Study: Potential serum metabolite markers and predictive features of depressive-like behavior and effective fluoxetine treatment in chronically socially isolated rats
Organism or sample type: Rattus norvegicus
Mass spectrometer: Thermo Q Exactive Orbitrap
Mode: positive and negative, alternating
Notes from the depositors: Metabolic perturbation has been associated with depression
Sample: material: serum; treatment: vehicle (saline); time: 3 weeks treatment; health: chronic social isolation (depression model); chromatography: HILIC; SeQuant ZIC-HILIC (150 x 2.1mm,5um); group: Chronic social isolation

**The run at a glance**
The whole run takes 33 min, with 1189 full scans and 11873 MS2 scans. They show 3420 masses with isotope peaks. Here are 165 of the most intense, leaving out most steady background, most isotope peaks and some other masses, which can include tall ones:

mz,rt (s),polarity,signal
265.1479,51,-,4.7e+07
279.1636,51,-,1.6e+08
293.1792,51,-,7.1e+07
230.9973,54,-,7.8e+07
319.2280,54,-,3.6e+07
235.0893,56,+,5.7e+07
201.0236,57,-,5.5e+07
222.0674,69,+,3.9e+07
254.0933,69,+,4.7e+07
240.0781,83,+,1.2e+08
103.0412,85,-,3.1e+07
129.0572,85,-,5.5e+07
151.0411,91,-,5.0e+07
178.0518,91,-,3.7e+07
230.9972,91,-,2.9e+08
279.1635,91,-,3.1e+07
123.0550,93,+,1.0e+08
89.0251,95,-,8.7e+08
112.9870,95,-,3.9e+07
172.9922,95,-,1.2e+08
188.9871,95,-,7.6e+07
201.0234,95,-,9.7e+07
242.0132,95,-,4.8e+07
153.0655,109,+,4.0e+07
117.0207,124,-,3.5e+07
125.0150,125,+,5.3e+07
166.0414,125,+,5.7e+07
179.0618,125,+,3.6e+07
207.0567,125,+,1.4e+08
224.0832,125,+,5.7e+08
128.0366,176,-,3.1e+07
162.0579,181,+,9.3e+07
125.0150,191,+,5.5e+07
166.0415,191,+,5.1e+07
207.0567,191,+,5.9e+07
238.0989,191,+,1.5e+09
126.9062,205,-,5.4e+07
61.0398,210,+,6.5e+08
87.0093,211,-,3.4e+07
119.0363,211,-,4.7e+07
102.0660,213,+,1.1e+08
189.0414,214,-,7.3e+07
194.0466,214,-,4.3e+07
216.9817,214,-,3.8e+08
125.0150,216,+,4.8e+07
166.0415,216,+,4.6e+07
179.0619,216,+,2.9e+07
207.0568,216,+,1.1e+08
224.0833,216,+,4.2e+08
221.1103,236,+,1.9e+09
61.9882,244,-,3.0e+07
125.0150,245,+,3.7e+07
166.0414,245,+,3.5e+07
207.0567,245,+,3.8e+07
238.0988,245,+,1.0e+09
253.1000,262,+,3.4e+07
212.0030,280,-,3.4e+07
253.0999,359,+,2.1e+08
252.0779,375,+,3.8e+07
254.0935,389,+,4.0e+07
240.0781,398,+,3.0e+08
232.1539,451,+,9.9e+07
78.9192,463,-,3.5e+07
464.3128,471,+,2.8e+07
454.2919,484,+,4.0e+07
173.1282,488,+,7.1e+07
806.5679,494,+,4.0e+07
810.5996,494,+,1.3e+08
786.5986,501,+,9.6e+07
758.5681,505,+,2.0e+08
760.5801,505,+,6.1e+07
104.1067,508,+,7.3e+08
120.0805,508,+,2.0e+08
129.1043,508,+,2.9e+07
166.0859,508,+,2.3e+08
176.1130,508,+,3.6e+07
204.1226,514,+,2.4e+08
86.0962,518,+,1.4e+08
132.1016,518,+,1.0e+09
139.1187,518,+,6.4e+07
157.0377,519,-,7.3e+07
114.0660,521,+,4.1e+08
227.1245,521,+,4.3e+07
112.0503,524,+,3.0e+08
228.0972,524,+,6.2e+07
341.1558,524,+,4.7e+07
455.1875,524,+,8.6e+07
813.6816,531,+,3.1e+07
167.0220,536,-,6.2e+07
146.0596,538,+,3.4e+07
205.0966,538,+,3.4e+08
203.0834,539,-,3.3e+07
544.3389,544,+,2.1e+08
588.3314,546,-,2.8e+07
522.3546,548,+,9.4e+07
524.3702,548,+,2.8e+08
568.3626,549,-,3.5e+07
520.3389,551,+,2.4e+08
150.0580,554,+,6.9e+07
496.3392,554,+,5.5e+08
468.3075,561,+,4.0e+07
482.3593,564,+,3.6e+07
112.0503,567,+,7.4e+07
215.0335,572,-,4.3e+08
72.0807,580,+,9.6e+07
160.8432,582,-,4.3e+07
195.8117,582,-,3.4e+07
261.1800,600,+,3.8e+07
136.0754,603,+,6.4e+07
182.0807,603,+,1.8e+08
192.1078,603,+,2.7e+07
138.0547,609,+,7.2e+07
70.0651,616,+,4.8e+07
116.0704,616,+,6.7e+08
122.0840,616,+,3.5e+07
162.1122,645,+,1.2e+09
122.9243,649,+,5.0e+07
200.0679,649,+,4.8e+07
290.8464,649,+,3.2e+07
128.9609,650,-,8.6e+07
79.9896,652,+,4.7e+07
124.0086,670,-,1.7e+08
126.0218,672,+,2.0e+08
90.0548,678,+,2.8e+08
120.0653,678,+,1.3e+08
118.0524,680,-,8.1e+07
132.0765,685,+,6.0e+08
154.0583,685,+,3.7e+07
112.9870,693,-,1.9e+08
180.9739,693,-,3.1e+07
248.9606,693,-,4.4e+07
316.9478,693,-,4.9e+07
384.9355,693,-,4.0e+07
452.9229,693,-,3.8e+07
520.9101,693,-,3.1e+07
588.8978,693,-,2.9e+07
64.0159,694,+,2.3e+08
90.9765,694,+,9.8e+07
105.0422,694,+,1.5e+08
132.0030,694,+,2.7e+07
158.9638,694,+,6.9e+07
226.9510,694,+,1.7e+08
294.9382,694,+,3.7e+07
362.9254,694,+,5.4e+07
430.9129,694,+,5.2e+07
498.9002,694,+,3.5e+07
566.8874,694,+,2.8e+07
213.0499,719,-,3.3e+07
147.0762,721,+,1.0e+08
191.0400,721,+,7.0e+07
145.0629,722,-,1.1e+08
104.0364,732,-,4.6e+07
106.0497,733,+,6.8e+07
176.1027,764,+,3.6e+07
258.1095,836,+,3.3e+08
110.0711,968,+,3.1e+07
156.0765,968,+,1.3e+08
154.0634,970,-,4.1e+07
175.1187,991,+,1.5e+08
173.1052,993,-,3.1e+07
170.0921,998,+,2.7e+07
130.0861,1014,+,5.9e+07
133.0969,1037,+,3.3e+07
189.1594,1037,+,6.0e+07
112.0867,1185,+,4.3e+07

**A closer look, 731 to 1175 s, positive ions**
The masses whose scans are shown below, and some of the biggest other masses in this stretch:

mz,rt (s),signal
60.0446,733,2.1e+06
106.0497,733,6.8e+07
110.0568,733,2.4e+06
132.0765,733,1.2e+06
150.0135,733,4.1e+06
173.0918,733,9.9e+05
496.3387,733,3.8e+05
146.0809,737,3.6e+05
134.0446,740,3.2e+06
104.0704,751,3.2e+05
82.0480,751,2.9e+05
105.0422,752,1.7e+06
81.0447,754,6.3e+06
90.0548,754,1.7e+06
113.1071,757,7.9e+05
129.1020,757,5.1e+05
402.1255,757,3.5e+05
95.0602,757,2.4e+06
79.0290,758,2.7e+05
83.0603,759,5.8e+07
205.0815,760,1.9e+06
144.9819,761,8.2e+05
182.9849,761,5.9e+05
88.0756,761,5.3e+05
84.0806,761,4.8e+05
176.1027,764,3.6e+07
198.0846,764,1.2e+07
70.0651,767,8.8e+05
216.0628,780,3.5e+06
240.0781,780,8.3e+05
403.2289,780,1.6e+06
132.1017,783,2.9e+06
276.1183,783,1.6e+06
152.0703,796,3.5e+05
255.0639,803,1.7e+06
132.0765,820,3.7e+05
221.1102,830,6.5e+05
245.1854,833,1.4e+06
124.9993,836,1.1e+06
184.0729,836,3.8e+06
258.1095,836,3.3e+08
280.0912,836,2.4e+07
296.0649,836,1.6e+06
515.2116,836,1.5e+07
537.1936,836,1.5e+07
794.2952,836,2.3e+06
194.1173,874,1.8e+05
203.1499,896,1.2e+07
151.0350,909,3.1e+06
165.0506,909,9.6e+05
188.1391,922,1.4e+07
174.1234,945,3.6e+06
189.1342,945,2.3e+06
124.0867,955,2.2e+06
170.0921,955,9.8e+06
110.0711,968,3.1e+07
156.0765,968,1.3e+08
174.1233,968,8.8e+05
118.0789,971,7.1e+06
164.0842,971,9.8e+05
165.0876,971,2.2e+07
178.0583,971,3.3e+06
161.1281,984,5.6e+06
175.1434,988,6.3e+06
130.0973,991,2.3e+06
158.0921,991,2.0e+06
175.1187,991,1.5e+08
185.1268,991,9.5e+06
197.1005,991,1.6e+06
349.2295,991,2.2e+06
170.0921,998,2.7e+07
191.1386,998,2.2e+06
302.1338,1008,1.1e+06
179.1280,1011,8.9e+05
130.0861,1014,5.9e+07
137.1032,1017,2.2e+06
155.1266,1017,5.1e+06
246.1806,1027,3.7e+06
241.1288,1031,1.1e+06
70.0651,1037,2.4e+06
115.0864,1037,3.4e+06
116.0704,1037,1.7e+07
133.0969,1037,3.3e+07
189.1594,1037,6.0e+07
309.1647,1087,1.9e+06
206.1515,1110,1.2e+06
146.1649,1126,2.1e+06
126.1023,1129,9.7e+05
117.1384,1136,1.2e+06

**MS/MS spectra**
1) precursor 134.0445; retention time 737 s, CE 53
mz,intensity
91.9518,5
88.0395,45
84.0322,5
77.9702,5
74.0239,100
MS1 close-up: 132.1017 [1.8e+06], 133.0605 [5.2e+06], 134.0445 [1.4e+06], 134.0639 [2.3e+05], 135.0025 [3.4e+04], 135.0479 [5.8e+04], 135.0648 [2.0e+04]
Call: C4H7NO4, seen as [M+H]+; assigned to Aspartic acid, NC(CC(=O)O)C(=O)O.
Fragment ions: 74.0239: C2H4NO2+ (C2H4O2 lost); 88.0395: C3H6NO2+ (CH2O2 lost)
Candidates for C4H7NO4 [M+H]+, with the chance of each: Aspartic acid, NC(CC(=O)O)C(=O)O: 0.96; other: 0.04

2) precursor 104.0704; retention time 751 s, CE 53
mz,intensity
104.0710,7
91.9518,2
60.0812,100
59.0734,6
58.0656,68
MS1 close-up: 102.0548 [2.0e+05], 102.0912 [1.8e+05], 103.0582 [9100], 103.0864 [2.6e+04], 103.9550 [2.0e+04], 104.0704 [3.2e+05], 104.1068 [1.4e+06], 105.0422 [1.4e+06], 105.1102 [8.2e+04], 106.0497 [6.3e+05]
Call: Ion C4H10NO2+, likely [M+H]+ of C4H9NO2; structure open. The spectrum may be mixed.
Fragment ions: 58.0656: C3H8N+ (CH2O2 lost); 60.0812: C3H10N+ (CO2 lost); 104.0710: precursor

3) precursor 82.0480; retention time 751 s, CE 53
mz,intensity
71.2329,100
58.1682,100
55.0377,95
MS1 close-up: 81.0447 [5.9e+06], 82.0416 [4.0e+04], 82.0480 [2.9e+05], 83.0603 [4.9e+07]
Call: Ion formula C4H5N2+; adduct and structure open. The selected precursor is its M+1 isotope peak.

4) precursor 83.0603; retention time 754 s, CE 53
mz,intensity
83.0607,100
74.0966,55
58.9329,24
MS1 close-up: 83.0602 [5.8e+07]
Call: Ion formula C4H7N2+; adduct and structure open. A better scan would help confirm this.

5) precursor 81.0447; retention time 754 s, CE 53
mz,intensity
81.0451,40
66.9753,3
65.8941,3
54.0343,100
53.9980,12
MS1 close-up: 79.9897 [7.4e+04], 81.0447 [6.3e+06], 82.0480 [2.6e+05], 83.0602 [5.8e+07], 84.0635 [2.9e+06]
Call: Ion C4H5N2+, likely [M+H]+ of C4H4N2; structure open.
Fragment ions: 54.0343: C3H4N+ (HCN lost); 81.0451: precursor
Candidates for C4H4N2 [M+H]+, with the chance of each: Pyrimidine, c1cncnc1: 0.29; Pyridazine, c1ccnnc1: 0.07; Pyrazine, c1cnccn1: 0.07; other: 0.57

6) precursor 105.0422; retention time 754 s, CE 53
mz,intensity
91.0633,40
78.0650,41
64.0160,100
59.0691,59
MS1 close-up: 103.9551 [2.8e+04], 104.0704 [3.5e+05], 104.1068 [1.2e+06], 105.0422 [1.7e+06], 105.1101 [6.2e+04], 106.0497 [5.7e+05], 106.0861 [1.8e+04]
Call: Tentative composition C4H6N2Na+.

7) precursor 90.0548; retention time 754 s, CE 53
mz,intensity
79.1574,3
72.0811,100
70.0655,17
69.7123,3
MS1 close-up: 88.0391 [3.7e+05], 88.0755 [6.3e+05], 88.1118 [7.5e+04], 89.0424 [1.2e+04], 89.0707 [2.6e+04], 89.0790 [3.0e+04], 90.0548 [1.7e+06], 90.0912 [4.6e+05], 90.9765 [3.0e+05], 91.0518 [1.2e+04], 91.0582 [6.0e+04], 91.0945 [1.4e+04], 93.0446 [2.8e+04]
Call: Ion formula C3H8NO2+; adduct and structure open. Some main peaks are unassigned, so the spectrum may be mixed.

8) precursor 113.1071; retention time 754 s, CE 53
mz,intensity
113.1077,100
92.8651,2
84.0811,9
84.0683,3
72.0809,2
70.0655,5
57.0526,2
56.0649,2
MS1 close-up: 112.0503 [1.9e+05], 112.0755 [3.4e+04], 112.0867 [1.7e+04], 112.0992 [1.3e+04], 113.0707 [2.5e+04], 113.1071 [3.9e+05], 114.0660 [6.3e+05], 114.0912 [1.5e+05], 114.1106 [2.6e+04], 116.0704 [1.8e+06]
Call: Ion C6H13N2+, likely [M+H]+ of C6H12N2; structure open.
Fragment ions: 70.0655: C4H8N+ (C2H5N lost); 72.0809: C4H10N+ (C2H3N lost); 84.0811: C5H10N+ (CH3N lost); 113.1077: precursor
Candidates for C6H12N2 [M+H]+, with the chance of each: 1,4-Diazabicyclo[2.2.2]octane, C1CN2CCN1CC2: 0.27; 1-ethyl-3-methyl-2H-imidazole, CCN1C=CN(C)C1: 0.04; other: 0.69

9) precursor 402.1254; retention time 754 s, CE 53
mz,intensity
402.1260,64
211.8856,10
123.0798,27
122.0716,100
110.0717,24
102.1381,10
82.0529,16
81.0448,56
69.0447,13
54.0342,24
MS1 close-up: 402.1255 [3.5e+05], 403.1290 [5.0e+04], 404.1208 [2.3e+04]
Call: No annotation.

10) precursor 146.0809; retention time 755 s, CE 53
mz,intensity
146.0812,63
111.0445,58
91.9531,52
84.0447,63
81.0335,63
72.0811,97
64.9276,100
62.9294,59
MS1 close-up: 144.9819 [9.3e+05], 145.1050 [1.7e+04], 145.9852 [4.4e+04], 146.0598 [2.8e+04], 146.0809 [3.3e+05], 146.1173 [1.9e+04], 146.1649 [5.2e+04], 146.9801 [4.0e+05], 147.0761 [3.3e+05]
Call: Tentative composition C6H12NO3+.
Fragment ions: 72.0811: C4H10N+ (C2H2O3 lost); 81.0335: C5H5O+; 84.0447: C4H6NO+ (C2H6O2 lost); 111.0445: C6H7O2+ (H2O + NH3 lost); 146.0812: precursor

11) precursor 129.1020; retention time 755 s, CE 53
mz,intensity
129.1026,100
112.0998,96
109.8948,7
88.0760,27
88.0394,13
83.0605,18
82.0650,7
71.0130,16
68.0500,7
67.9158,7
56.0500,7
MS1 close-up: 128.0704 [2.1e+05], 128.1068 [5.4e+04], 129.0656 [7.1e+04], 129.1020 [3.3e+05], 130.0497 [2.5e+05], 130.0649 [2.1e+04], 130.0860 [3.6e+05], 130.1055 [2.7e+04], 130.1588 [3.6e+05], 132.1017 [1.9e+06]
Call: Ion C6H13N2O+, likely [M+H]+ of C6H12N2O; structure open.
Fragment ions: 56.0500: C3H6N+ (C3H7NO lost); 68.0500: C4H6N+ (C2H7NO lost); 82.0650: C5H8N+ (CH5NO lost); 83.0605: C4H7N2+ (C2H6O lost); 88.0760: C4H10NO+ (C2H3N lost); 129.1026: precursor
Candidates for C6H12N2O [M+H]+, with the chance of each: 1-oxido-4-aza-1-azoniabicyclo[2.2.2]octane, [O-][N+]12CCN(CC1)CC2: 0.33; other: 0.67

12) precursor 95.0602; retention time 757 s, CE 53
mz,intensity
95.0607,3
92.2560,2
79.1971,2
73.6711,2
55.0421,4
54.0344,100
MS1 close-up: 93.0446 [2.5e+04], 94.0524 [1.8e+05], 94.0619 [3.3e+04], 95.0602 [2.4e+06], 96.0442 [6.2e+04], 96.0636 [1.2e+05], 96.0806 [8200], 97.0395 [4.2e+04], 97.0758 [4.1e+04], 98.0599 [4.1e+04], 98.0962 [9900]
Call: Ion formula C5H7N2+; adduct and structure open.
Fragment ions: 54.0344: C3H4N+ (C2H3N lost); 95.0607: precursor

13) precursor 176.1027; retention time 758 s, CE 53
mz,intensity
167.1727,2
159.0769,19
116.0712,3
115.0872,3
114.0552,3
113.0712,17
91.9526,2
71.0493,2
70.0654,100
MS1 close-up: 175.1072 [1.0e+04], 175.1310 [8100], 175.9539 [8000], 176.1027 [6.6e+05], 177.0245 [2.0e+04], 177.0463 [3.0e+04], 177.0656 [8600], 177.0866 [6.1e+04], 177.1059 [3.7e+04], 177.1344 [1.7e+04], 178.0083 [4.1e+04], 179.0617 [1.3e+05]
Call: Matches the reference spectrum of Citrulline. Formula C6H13N3O3, ion [M+H]+, structure N=C(O)NCCCC(N)C(=O)O.
Fragment ions: 70.0654: C4H8N+; 113.0712: C5H9N2O+ (CH5NO2 lost); 114.0552: C5H8NO2+ (CH6N2O lost); 115.0872: C5H11N2O+ (CH3NO2 lost); 116.0712: C5H10NO2+ (CH4N2O lost); 159.0769: C6H11N2O3+ (NH3 lost)

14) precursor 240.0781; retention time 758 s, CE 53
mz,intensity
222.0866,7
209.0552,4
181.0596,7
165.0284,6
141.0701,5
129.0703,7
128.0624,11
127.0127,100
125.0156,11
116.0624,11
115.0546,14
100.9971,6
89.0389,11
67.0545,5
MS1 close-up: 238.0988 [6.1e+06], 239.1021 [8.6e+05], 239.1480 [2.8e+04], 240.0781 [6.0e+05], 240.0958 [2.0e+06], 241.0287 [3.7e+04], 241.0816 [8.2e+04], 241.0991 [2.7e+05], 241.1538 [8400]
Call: Ion formula C12H15ClNO2+; adduct and structure open. A better scan would help confirm this. Some main peaks are unassigned, so the spectrum may be mixed. The spectrum may be mixed.

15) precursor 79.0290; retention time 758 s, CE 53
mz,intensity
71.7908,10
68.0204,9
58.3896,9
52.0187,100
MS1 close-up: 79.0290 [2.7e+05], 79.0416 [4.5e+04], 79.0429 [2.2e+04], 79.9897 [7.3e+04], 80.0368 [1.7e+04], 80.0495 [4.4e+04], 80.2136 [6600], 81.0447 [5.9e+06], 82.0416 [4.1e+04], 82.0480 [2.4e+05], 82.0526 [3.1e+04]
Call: Ion C4H3N2+, likely [M+H]+ of C4H2N2; structure open. A better scan would help confirm this.
Fragment ions: 52.0187: C3H2N+ (HCN lost)

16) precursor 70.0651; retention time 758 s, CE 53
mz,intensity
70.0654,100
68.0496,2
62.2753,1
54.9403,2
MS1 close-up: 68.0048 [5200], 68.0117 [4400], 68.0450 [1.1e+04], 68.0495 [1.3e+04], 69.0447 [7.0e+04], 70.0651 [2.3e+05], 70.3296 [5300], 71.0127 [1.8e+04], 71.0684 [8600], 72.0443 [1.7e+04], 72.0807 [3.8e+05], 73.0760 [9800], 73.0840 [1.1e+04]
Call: Ion formula C4H8N+; adduct and structure open. A better scan would help confirm this.

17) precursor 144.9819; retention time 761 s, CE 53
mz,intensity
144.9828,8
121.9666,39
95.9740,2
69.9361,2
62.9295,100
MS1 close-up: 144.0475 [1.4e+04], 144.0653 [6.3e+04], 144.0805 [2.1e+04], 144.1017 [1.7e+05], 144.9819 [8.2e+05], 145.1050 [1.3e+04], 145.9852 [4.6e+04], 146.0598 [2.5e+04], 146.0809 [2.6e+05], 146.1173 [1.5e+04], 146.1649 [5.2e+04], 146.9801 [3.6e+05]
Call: Likely inorganic or metal-containing ion.

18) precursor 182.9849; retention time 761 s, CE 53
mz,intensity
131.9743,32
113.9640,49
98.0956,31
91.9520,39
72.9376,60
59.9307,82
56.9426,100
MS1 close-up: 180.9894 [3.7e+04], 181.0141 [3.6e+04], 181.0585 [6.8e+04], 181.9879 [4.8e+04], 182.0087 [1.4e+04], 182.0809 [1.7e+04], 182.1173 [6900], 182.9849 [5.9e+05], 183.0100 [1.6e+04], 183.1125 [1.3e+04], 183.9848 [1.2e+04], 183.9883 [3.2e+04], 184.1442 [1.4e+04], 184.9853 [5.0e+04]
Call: Likely inorganic or metal-containing ion.

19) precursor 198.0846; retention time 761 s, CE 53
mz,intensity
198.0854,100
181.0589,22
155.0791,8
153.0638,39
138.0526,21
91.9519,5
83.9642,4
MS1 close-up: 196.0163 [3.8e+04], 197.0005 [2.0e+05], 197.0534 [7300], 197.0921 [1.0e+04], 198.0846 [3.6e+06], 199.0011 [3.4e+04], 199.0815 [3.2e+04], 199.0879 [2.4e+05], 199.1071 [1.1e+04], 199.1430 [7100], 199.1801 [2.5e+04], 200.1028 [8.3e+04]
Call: Elutes with scan 13, and together they fit one molecule, C6H13N3O3, as [M+H]+ there and [M+Na]+ here. Likely Citrulline, NC(=O)NCCCC(N)C(=O)O (C6H13N3O3, [M+Na]+). Class: Carboxylic acids and derivatives.
Fragment ions: 138.0526: C5H9NNaO2+ (CH4N2O lost); 153.0638: C5H10N2NaO2+ (CH3NO lost); 155.0791: C5H12N2NaO2+ (HNCO lost); 181.0589: C6H10N2NaO3+ (NH3 lost); 198.0854: precursor
Candidates for C6H13N3O3 [M+Na]+, with the chance of each: Citrulline, NC(=O)NCCCC(N)C(=O)O: 0.88; other: 0.12

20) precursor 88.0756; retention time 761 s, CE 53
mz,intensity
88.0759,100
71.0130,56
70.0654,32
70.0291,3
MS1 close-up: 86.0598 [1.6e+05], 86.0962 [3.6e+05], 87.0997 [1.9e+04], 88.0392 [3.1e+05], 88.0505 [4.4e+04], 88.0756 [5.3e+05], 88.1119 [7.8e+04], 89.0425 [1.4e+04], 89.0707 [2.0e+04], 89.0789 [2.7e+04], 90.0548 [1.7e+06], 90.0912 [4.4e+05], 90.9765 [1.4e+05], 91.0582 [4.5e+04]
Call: Ion C4H10NO+, likely [M+H]+ of C4H9NO; structure open.

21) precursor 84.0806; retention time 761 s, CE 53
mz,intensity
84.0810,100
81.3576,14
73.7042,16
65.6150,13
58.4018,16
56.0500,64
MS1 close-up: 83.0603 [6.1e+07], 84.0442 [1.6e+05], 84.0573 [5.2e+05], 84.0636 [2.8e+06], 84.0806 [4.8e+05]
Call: Ion C5H10N+, likely [M+H]+ of C5H9N; structure open. A better scan would help confirm this. The spectrum may be mixed.
Fragment ions: 56.0500: C3H6N+ (C2H4 lost); 84.0810: precursor
Candidates for C5H9N [M+H]+, with the chance of each: 2-Methylbutyronitrile, CCC(C)C#N: 0.24; other: 0.76

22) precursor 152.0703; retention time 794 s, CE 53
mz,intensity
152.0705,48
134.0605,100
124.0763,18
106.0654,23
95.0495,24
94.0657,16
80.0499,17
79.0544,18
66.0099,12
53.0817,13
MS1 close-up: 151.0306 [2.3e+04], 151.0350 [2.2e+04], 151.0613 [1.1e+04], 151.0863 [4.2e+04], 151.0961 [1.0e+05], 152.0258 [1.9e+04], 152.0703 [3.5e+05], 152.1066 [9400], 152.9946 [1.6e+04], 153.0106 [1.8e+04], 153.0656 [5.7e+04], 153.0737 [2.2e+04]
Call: Ion C8H10NO2+, likely [M+H]+ of C8H9NO2; structure open.
Fragment ions: 66.0099: C4H2O+•; 79.0544: C6H7+ (C2H3NO2 lost); 80.0499: C5H6N+ (C3H4O2 lost); 94.0657: C6H8N+ (C2H2O2 lost); 95.0495: C6H7O+ (C2H3NO lost); 106.0654: C7H8N+ (CH2O2 lost); 124.0763: C7H10NO+ (CO lost); 134.0605: C8H8NO+ (H2O lost); 152.0705: precursor

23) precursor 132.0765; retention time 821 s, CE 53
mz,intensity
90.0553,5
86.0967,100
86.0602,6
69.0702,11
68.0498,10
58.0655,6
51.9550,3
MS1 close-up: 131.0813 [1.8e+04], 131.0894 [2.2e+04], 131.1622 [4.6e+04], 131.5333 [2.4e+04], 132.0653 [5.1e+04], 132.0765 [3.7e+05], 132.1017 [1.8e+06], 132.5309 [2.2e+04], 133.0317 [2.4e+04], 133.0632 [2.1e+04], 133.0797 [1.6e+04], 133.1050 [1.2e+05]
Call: Ion formula C4H10N3O2+; adduct and structure open. Some main peaks are unassigned, so the spectrum may be mixed. The spectrum may be mixed.

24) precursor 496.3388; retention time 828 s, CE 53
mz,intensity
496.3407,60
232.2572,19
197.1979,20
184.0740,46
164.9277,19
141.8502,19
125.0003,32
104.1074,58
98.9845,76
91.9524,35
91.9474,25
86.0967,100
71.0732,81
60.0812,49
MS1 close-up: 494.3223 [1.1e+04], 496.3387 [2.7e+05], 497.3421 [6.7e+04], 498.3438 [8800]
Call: LPC 16:0, C24H50NO7P, [M+H]+; lysophosphatidylcholine by its class-specific fragments.
Fragment ions: 60.0812: C3H10N+; 86.0967: C5H12N+; 98.9845: H4O4P+; 104.1074: C5H14NO+; 125.0003: C2H6O4P+; 184.0740: C5H15NO4P+; 496.3407: precursor

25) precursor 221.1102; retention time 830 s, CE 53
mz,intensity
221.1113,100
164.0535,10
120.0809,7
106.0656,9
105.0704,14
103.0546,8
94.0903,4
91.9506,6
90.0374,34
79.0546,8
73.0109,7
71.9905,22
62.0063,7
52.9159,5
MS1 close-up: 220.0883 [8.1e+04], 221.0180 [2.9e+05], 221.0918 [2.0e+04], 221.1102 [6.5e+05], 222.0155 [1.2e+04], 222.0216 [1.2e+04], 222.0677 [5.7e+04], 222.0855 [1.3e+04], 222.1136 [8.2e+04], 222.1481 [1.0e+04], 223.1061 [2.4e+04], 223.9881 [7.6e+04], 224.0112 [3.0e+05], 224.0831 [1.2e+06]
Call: [M+H]+ of C12H16N2S. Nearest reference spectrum Xylazine, Cc1cccc(C)c1NC1=NCCCS1; the fit is partial, so an isomer is as likely.
Fragment ions: 62.0063: CH4NS+; 71.9905: C2H2NS+; 73.0109: C3H5S+; 90.0374: C3H8NS+; 103.0546: C8H7+; 105.0704: C8H9+; 106.0656: C7H8N+; 120.0809: C8H10N+; 164.0535: C9H10NS+ (C3H7N lost); 221.1113: precursor

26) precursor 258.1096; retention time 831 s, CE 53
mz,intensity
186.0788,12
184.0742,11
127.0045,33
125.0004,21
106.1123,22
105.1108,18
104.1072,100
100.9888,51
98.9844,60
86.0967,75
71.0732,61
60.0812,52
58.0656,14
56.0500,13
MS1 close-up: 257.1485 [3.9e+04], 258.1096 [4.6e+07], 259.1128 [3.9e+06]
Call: Formula C8H21NO6P, ion [M]+. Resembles Glycero-3-phosphocholine (C[N+](C)(C)CCOP(=O)(O)OCC(O)CO) but not peak for peak; possibly an isomer.
Fragment ions: 56.0500: C3H6N+; 58.0656: C3H8N+; 60.0812: C3H10N+; 86.0967: C5H12N+; 98.9844: H4O4P+; 104.1072: C5H14NO+; 125.0004: C2H6O4P+; 184.0742: C5H15NO4P+ (C3H6O2 lost)

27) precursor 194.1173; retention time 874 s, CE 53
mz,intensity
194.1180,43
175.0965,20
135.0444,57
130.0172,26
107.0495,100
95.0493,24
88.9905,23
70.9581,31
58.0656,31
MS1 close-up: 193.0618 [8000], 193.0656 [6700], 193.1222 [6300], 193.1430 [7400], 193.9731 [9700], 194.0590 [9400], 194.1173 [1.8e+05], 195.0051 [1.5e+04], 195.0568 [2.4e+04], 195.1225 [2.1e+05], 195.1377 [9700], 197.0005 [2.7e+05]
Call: Mass differences fit C3H9N to 135.0444.

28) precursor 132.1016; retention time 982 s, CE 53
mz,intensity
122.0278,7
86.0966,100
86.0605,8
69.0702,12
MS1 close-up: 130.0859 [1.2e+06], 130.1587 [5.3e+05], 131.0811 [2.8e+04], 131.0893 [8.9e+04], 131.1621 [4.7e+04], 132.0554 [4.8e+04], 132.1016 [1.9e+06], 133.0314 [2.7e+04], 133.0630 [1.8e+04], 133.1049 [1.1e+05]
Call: Ion C6H14NO2+, likely [M+H]+ of C6H13NO2; structure open.
Fragment ions: 69.0702: C5H9+ (CH5NO2 lost); 86.0605: C4H8NO+ (C2H6O lost); 86.0966: C5H12N+ (CH2O2 lost)
Candidates for C6H13NO2 [M+H]+, with the chance of each: Leucine, CC(C)CC(N)C(=O)O: 0.27; other: 0.73

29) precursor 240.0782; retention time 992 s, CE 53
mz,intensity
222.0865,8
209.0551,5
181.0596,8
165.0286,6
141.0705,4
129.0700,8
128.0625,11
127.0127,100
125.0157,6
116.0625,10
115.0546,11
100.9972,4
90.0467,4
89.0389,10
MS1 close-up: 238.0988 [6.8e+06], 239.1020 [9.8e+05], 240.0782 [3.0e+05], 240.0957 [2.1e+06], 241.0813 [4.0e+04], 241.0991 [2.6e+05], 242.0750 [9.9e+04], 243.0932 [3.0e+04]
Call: Tentative composition C12H15ClNO2+. The call may need more than this one scan. Some main peaks are unassigned, so the spectrum may be mixed. The spectrum may be mixed.

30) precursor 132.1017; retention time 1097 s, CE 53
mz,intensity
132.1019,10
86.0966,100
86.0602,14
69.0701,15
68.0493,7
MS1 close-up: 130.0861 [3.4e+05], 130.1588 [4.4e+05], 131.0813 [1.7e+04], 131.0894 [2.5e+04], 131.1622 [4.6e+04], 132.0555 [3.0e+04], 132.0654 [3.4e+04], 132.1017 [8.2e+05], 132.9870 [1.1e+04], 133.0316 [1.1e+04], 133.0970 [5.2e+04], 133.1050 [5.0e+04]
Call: Ion C6H14NO2+, likely [M+H]+ of C6H13NO2; structure open.
Fragment ions: 68.0493: C4H6N+; 69.0701: C5H9+ (CH5NO2 lost); 86.0602: C4H8NO+ (C2H6O lost); 86.0966: C5H12N+ (CH2O2 lost); 132.1019: precursor
Candidates for C6H13NO2 [M+H]+, with the chance of each: Leucine, CC(C)CC(N)C(=O)O: 0.10; other: 0.90

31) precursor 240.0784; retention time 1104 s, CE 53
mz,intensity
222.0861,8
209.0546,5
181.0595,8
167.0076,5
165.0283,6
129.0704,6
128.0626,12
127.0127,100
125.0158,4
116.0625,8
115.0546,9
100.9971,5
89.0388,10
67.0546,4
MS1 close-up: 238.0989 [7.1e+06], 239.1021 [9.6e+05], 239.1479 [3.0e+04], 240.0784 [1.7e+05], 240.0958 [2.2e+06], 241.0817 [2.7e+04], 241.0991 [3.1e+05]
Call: No confident match or formula. The spectrum may be mixed.

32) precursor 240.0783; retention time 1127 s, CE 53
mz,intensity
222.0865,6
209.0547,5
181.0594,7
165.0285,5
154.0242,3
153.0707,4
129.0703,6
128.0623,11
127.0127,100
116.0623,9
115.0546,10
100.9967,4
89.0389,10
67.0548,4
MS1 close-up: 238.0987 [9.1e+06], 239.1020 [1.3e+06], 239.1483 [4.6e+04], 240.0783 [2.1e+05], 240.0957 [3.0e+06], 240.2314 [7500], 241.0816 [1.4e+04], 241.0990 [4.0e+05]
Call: Not annotated. The spectrum may be mixed.

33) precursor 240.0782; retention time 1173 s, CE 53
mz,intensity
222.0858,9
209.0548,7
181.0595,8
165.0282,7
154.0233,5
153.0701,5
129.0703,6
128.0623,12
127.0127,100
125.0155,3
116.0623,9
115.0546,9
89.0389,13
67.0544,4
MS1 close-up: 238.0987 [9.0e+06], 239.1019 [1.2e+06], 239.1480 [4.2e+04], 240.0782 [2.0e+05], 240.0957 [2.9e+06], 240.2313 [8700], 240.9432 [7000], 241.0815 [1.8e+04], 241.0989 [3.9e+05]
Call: Unknown. The spectrum may be mixed.

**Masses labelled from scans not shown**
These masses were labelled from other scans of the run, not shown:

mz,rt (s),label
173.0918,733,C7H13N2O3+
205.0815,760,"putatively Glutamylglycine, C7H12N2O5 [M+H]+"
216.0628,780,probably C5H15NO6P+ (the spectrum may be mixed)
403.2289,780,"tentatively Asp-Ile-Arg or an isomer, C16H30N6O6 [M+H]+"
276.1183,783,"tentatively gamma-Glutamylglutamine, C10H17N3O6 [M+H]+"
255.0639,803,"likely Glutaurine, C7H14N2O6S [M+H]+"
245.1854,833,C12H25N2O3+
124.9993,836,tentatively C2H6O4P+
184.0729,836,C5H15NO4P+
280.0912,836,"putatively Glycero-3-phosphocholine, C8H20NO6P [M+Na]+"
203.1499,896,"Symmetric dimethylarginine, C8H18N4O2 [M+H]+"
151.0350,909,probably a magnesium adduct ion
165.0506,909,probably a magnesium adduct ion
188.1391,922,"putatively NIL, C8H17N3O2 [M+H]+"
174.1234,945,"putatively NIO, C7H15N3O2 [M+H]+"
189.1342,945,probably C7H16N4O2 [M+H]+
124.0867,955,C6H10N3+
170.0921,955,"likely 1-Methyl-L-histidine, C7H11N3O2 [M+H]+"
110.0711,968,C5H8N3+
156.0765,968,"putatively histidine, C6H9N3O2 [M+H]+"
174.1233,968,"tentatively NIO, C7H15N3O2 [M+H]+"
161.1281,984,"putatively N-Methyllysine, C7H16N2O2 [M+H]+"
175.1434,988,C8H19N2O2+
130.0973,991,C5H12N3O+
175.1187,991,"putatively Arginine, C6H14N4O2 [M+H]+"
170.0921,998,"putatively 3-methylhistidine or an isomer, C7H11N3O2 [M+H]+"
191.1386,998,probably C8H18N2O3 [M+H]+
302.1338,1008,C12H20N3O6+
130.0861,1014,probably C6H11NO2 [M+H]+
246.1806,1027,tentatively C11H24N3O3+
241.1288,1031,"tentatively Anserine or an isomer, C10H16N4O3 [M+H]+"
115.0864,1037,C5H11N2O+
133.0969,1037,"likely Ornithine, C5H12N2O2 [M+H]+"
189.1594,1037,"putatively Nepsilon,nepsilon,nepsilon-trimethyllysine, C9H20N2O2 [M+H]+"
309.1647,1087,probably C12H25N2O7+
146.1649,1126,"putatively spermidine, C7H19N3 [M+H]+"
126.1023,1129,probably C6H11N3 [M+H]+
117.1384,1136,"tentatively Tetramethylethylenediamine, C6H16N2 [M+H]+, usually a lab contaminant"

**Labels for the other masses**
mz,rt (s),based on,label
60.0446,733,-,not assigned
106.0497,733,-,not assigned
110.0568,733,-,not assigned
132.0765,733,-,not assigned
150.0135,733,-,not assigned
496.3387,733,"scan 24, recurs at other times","LPC 16:0, C24H50NO7P [M+H]+ (perhaps background, or a peak's tail)"
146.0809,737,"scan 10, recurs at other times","tentatively C6H12NO3+ (perhaps background, or a peak's tail)"
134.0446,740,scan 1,"Aspartic acid, C4H7NO4 [M+H]+"
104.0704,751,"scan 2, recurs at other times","probably C4H9NO2 [M+H]+ (the spectrum may be mixed) (perhaps background, or a peak's tail)"
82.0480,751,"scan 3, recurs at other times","perhaps an isotope peak of C4H5N2+ (perhaps background, or a peak's tail)"
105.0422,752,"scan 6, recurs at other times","tentatively C4H6N2Na+ (perhaps background, or a peak's tail)"
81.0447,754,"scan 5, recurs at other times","probably C4H4N2 [M+H]+ (perhaps background, or a peak's tail)"
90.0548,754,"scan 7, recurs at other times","probably C3H8NO2+ (the spectrum may be mixed) (perhaps background, or a peak's tail)"
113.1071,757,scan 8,probably C6H12N2 [M+H]+
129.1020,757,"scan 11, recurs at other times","probably C6H12N2O [M+H]+ (perhaps background, or a peak's tail)"
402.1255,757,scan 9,not assigned
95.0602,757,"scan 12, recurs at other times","C5H7N2+ (perhaps background, or a peak's tail)"
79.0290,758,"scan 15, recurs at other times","probably C4H2N2 [M+H]+ (perhaps background, or a peak's tail)"
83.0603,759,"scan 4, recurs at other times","probably C4H7N2+ (perhaps background, or a peak's tail)"
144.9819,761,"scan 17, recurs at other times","probably an inorganic or metal-containing ion (perhaps background, or a peak's tail)"
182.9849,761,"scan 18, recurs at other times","probably an inorganic or metal-containing ion (perhaps background, or a peak's tail)"
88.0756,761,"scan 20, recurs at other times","probably C4H9NO [M+H]+ (perhaps background, or a peak's tail)"
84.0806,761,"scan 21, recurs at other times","probably C5H9N [M+H]+ (the spectrum may be mixed) (perhaps background, or a peak's tail)"
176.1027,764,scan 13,"putatively Citrulline, C6H13N3O3 [M+H]+"
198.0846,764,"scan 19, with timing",probably [M+Na]+ of the molecule that gives 176.1027 (putatively Citrulline)
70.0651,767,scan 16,probably C4H8N+
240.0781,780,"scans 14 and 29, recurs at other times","probably C12H15ClNO2+ (the spectrum may be mixed) (perhaps background, or a peak's tail)"
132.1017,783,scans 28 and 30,probably C6H13NO2 [M+H]+
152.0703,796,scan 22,probably C8H9NO2 [M+H]+
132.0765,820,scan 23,probably C4H10N3O2+ (the spectrum may be mixed)
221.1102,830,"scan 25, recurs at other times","tentatively Xylazine or an isomer, C12H16N2S [M+H]+ (perhaps background, or a peak's tail)"
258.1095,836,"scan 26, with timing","tentatively Glycero-3-phosphocholine or an isomer, C8H21NO6P [M]+, though it may just be [M+H]+ of the molecule that gives 280.0912 (putatively Glycero-3-phosphocholine)"
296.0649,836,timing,probably [M+K]+ of the molecule that gives 280.0912 (putatively Glycero-3-phosphocholine)
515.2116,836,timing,probably [2M+H]+ of the molecule that gives 280.0912 (putatively Glycero-3-phosphocholine)
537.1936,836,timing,probably [2M+Na]+ of the molecule that gives 280.0912 (putatively Glycero-3-phosphocholine)
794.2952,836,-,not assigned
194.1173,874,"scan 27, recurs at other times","not assigned (perhaps background, or a peak's tail)"
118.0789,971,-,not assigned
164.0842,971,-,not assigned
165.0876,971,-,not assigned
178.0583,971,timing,probably [M+Na]+ of the molecule that gives 156.0765 (putatively histidine)
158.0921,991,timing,probably [M+H-NH3]+ of the molecule that gives 175.1187 (putatively Arginine)
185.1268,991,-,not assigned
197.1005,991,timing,probably [M+Na]+ of the molecule that gives 175.1187 (putatively Arginine)
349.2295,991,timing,probably [2M+H]+ of the molecule that gives 175.1187 (putatively Arginine)
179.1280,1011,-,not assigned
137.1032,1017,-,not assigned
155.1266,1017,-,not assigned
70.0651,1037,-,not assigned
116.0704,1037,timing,probably [M+H-NH3]+ of the molecule that gives 133.0969 (likely Ornithine)
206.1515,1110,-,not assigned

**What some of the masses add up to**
- At 764 s, 2 masses probably come from one molecule, putatively Citrulline (C6H13N3O3): 176.1027 [M+H]+ and 198.0846 [M+Na]+.
- At 836 s, 4 masses probably come from one molecule, putatively Glycero-3-phosphocholine (C8H20NO6P): 280.0912 [M+Na]+, 296.0649 [M+K]+, 515.2116 [2M+H]+ and 537.1936 [2M+Na]+.
- At 968 s, 2 masses probably come from one molecule, putatively histidine (C6H9N3O2): 156.0765 [M+H]+ and 178.0583 [M+Na]+.
- At 991 s, 4 masses probably come from one molecule, putatively Arginine (C6H14N4O2): 175.1187 [M+H]+, 197.1005 [M+Na]+, 349.2295 [2M+H]+ and 158.0921 [M+H-NH3]+.
- At 1037 s, 2 masses probably come from one molecule, likely Ornithine (C5H12N2O2): 133.0969 [M+H]+ and 116.0704 [M+H-NH3]+.